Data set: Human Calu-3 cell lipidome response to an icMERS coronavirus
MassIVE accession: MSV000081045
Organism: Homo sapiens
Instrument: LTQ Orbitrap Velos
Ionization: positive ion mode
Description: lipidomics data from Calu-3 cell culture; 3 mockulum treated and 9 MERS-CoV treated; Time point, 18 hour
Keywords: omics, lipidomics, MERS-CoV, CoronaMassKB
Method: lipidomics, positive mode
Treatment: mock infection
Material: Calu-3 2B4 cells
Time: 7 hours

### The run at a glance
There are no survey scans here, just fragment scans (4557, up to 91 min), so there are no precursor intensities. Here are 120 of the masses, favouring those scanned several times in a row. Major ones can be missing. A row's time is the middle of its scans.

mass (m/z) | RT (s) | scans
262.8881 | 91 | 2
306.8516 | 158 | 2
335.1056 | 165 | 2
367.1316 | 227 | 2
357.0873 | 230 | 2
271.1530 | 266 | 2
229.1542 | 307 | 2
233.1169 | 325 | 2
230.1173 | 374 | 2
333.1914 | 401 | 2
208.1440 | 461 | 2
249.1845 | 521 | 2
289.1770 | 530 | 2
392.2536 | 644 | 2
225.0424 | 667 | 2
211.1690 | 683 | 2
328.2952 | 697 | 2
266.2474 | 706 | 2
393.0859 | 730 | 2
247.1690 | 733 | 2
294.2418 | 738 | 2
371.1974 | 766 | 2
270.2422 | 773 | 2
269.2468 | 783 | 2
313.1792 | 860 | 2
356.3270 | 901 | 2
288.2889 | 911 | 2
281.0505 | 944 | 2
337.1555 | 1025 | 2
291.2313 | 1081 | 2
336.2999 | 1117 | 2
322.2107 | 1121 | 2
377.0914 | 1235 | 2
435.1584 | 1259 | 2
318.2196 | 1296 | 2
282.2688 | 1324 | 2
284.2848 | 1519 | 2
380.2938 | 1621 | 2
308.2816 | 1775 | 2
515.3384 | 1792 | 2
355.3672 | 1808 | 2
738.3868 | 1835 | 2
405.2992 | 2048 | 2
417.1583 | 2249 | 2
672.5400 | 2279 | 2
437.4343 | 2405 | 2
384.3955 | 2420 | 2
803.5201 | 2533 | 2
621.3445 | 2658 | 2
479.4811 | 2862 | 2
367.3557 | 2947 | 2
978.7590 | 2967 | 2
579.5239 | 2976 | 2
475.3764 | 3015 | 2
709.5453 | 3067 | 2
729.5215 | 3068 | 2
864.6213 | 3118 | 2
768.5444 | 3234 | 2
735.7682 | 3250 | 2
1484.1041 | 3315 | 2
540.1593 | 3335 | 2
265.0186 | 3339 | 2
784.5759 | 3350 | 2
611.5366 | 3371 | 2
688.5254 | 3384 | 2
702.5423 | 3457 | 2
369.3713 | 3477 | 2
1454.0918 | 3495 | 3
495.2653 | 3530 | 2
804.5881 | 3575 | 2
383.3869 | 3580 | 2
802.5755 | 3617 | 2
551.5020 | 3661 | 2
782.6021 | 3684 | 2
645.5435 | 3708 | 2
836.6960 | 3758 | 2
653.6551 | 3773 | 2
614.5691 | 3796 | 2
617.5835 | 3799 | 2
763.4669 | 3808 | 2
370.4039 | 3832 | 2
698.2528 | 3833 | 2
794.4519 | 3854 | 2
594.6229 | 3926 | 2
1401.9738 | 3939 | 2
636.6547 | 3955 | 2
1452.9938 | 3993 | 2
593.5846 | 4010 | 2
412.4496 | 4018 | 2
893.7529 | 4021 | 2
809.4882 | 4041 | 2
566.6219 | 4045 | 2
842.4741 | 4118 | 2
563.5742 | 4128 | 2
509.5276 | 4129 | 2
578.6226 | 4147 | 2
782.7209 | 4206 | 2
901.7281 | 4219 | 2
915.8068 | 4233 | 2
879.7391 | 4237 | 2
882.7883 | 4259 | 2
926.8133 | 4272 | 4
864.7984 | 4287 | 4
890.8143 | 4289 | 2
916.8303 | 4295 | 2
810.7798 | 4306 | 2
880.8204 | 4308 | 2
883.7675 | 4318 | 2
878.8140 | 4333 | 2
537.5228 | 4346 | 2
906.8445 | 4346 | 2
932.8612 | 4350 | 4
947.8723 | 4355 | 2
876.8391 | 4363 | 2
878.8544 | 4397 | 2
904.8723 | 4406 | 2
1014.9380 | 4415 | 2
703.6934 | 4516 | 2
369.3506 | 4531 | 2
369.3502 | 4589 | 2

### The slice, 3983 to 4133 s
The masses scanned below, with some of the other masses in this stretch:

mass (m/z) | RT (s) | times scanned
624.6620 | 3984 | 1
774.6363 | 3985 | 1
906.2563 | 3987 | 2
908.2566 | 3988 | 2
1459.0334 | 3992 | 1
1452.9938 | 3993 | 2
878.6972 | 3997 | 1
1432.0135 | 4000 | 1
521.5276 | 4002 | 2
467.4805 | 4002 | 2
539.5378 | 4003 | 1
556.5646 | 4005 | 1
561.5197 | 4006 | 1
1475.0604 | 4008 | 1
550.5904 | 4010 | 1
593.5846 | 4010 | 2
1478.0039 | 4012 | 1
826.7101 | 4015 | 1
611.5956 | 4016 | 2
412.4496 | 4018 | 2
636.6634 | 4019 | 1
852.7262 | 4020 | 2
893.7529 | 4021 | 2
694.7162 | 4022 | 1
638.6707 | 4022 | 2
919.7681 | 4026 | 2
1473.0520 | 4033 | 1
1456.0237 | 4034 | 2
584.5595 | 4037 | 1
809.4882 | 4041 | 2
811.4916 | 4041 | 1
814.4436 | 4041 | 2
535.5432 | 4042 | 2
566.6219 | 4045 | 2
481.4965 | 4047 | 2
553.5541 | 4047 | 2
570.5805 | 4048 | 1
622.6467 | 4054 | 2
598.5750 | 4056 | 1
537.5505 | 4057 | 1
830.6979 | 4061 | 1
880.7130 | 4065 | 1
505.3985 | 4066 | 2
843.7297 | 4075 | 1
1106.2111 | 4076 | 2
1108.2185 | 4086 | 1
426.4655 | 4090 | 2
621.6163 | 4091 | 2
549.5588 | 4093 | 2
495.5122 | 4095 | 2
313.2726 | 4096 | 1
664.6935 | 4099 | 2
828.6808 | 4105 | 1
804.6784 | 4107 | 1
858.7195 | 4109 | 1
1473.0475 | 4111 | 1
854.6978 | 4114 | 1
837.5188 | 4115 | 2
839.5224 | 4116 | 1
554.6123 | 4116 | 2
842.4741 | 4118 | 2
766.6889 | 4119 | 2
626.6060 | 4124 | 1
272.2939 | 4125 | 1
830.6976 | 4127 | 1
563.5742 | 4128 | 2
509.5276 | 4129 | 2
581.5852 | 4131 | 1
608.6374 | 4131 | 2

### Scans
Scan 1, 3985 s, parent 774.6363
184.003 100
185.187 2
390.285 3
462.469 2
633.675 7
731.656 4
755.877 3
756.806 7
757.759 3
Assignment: Best ion formula, uncertain: C44H89NO7P+. A better scan would help confirm this.

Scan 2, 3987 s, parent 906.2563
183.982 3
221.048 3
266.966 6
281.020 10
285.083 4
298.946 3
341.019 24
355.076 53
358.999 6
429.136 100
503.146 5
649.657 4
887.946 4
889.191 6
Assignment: Reads as siloxane background ion. A better scan would help confirm this. Confidence 0.93.

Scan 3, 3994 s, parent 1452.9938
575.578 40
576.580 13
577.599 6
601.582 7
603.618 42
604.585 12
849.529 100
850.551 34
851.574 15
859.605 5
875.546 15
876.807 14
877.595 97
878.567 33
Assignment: Best ion formula, uncertain: C79H146NaO17P2+. The selected precursor is its M+1 isotope peak.

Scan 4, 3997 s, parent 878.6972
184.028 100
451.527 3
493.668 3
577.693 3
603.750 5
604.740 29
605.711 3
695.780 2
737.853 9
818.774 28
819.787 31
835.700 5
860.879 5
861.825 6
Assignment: Best ion formula, uncertain: C52H97NO7P+. Confidence 0.56.
Fragment ions: 184.028 C8H9O3P+•

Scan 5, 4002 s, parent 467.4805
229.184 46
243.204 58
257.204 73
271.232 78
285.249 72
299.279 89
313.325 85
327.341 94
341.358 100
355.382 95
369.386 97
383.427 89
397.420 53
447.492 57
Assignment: Best ion formula, uncertain: C31H63O2+. A better scan would help confirm this. Some main peaks are unassigned, so the spectrum may be mixed.

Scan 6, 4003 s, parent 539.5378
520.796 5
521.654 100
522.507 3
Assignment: Reads as inorganic or metal-containing ion. Confidence 0.65.

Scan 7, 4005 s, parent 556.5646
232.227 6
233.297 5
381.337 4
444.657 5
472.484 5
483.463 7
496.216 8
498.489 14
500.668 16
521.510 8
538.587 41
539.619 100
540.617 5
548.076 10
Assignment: Best ion formula, uncertain: C35H74NO3+. Some main peaks are unassigned, so the spectrum may be mixed.

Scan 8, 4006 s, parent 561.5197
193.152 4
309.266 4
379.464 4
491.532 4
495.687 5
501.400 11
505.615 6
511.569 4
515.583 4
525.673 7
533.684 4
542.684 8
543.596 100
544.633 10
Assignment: Best ion formula, uncertain: C35H70NaO3+. Another ion of the same compound would help confirm this.

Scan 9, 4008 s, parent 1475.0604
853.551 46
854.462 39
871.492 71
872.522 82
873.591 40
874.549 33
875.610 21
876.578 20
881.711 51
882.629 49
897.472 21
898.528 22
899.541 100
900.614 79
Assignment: Best ion formula, uncertain: C81H152NO17P2+. The selected precursor is its M+2 isotope peak.

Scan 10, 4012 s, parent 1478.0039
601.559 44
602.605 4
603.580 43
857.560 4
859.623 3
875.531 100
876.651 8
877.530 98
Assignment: Best ion formula, uncertain: C81H148NaO17P2+. A better scan would help confirm this. Some main peaks are unassigned, so the spectrum may be mixed.

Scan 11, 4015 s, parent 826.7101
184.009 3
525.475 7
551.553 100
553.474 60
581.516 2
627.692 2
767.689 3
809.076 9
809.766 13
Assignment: Ion formula C49H96NO8+; adduct and structure open. A better scan would help confirm this.

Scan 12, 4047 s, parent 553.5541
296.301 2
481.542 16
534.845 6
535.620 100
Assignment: Reads as inorganic or metal-containing ion. Confidence 0.65.

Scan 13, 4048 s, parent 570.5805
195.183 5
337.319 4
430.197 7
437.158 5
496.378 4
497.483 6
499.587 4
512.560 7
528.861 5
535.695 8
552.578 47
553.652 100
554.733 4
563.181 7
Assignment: Best ion formula, uncertain: C36H76NO3+. A better scan would help confirm this.

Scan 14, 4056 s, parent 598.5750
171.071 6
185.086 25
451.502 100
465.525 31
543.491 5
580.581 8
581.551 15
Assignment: Best ion formula, uncertain: C37H76NO4+. A better scan would help confirm this. Some main peaks are unassigned, so the spectrum may be mixed.

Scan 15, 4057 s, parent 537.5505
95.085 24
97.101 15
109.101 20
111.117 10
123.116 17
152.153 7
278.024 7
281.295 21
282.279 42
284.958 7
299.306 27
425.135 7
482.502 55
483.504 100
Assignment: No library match. No formula scored well. Fragments with one fitting formula: 123.116 C9H15+, 111.117 C8H15+, 109.101 C8H13+, 97.101 C7H13+, 95.085 C7H11+.

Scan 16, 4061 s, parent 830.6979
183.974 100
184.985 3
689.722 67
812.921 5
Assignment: Best ion formula, uncertain: C48H97NO7P+. A better scan would help confirm this. Some main peaks are unassigned, so the spectrum may be mixed.

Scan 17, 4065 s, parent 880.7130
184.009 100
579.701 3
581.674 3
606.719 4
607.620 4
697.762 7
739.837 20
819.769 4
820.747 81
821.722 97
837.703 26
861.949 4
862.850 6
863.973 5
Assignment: Ion formula C50H100NNaO7P+; adduct and structure open. Another ion of the same compound would help confirm this.

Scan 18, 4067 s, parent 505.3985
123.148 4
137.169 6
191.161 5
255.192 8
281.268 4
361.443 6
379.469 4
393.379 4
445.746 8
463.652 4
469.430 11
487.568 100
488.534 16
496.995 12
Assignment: Best ion formula, uncertain: C30H53N2O4+. A better scan would help confirm this. Some main peaks are unassigned, so the spectrum may be mixed.

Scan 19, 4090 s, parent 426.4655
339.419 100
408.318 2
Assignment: Ion formula C28H60NO+; adduct and structure open. A better scan would help confirm this. Some main peaks are unassigned, so the spectrum may be mixed.

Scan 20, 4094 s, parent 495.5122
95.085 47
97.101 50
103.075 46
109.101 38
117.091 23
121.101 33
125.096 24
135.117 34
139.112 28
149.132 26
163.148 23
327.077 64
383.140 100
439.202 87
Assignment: Best ion formula, uncertain: C33H67O2+. Confidence 0.59.
Fragment ions: 95.085 C7H11+; 97.101 C7H13+; 103.075 C5H11O2+; 109.101 C8H13+; 117.091 C6H13O2+; 121.101 C9H13+; 125.096 C8H13O+; 135.117 C10H15+; 139.112 C9H15O+; 149.132 C11H17+; 163.148 C12H19+

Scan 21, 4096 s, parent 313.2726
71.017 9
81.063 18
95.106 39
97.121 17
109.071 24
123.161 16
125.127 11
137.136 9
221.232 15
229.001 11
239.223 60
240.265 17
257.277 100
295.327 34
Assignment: Best ion formula, uncertain: C19H37O3+. A better scan would help confirm this. Some main peaks are unassigned, so the spectrum may be mixed.

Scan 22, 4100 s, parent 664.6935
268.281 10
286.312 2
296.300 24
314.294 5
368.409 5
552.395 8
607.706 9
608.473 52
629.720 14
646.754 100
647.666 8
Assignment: Ion formula C44H90NO2+; adduct and structure open. A better scan would help confirm this. Some main peaks are unassigned, so the spectrum may be mixed.

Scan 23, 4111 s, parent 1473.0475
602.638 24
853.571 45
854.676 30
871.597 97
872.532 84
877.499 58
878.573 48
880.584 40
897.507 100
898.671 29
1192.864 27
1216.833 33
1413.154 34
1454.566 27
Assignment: Best ion formula, uncertain: C81H152NO17P2+. Some main peaks are unassigned, so the spectrum may be mixed.

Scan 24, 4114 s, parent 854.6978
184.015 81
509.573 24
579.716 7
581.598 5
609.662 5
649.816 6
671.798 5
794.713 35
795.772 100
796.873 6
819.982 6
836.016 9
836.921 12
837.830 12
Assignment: Best ion formula, uncertain: C50H97NO7P+.

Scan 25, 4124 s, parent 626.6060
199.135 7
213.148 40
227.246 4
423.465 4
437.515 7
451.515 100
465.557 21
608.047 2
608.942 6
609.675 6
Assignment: Best ion formula, uncertain: C39H80NO4+. A better scan would help confirm this.

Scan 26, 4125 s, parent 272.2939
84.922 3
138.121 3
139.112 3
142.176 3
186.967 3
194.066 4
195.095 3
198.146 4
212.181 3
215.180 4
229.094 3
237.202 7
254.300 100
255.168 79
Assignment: Best ion formula, uncertain: C17H38NO+. A better scan would help confirm this. Some main peaks are unassigned, so the spectrum may be mixed.

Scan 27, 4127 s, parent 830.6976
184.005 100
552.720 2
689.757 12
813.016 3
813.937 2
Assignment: Best ion formula, uncertain: C48H97NO7P+. A better scan would help confirm this. Some main peaks are unassigned, so the spectrum may be mixed.

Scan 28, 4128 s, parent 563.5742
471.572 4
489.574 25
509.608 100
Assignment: Reads as inorganic or metal-containing ion. A better scan would help confirm this. Confidence 0.78.

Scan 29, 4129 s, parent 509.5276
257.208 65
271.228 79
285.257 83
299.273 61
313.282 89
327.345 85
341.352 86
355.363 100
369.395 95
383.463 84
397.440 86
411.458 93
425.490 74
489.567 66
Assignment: Best ion formula, uncertain: C34H69O2+. A better scan would help confirm this. Some main peaks are unassigned, so the spectrum may be mixed.

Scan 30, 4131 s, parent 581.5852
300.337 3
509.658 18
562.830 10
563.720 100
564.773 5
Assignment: Best ion formula, uncertain: C38H77O3+. Another ion of the same compound would help confirm this.

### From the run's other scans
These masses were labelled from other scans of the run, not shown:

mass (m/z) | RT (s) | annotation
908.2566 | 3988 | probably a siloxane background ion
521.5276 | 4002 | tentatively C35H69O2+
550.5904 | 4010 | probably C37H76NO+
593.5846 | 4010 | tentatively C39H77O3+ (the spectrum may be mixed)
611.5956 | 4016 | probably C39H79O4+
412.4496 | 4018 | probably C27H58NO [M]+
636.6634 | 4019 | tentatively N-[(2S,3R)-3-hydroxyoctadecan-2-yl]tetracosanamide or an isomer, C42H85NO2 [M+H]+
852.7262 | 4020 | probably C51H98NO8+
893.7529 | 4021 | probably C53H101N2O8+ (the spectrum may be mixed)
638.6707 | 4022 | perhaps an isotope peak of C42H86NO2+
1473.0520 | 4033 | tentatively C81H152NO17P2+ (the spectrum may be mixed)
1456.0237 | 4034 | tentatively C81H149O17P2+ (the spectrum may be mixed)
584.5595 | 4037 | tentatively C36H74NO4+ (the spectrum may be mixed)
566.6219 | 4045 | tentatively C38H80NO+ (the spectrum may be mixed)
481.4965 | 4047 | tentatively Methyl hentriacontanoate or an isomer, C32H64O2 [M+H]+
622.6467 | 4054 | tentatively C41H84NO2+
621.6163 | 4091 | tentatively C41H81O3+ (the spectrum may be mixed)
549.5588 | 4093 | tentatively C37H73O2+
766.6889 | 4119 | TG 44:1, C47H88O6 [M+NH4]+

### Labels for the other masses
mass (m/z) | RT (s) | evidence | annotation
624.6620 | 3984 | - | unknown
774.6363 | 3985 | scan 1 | tentatively C44H89NO7P+
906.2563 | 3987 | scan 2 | probably a siloxane background ion
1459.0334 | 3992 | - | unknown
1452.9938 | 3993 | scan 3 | perhaps an isotope peak of C79H146NaO17P2+
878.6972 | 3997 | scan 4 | tentatively C52H97NO7P+
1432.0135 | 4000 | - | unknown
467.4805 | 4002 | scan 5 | tentatively C31H63O2+ (the spectrum may be mixed)
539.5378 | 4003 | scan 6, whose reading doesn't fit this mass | unknown
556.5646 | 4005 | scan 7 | tentatively C35H74NO3+ (the spectrum may be mixed)
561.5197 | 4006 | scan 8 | tentatively C35H70NaO3+
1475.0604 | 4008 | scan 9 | perhaps an isotope peak of C81H152NO17P2+
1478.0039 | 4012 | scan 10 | tentatively C81H148NaO17P2+ (the spectrum may be mixed)
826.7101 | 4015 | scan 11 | probably C49H96NO8+
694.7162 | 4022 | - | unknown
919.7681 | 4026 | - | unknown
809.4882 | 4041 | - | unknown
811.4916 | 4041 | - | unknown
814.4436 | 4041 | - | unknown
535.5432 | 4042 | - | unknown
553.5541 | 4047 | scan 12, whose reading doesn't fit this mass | unknown
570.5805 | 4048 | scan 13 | tentatively C36H76NO3+
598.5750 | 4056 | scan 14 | tentatively C37H76NO4+ (the spectrum may be mixed)
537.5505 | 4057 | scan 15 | unknown
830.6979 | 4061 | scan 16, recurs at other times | tentatively C48H97NO7P+ (the spectrum may be mixed) (perhaps background, or a peak's tail)
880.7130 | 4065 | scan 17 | probably C50H100NNaO7P+
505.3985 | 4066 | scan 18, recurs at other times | tentatively C30H53N2O4+ (the spectrum may be mixed) (perhaps background, or a peak's tail)
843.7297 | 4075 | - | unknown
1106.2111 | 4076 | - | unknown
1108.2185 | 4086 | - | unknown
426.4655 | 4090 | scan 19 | probably C28H60NO+ (the spectrum may be mixed)
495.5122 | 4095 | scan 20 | tentatively C33H67O2+
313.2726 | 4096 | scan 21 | tentatively C19H37O3+ (the spectrum may be mixed)
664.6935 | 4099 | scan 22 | probably C44H90NO2+ (the spectrum may be mixed)
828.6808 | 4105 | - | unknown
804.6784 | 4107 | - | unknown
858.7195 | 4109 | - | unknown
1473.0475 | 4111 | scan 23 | tentatively C81H152NO17P2+ (the spectrum may be mixed)
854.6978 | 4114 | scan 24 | tentatively C50H97NO7P+
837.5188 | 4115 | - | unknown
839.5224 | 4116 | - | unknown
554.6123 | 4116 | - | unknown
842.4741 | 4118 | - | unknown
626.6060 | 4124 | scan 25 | tentatively C39H80NO4+
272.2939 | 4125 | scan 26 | tentatively C17H38NO+ (the spectrum may be mixed)
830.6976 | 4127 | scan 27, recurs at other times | tentatively C48H97NO7P+ (the spectrum may be mixed) (perhaps background, or a peak's tail)
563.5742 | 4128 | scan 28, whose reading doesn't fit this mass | unknown
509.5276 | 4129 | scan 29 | tentatively C34H69O2+ (the spectrum may be mixed)
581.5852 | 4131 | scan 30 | tentatively C38H77O3+
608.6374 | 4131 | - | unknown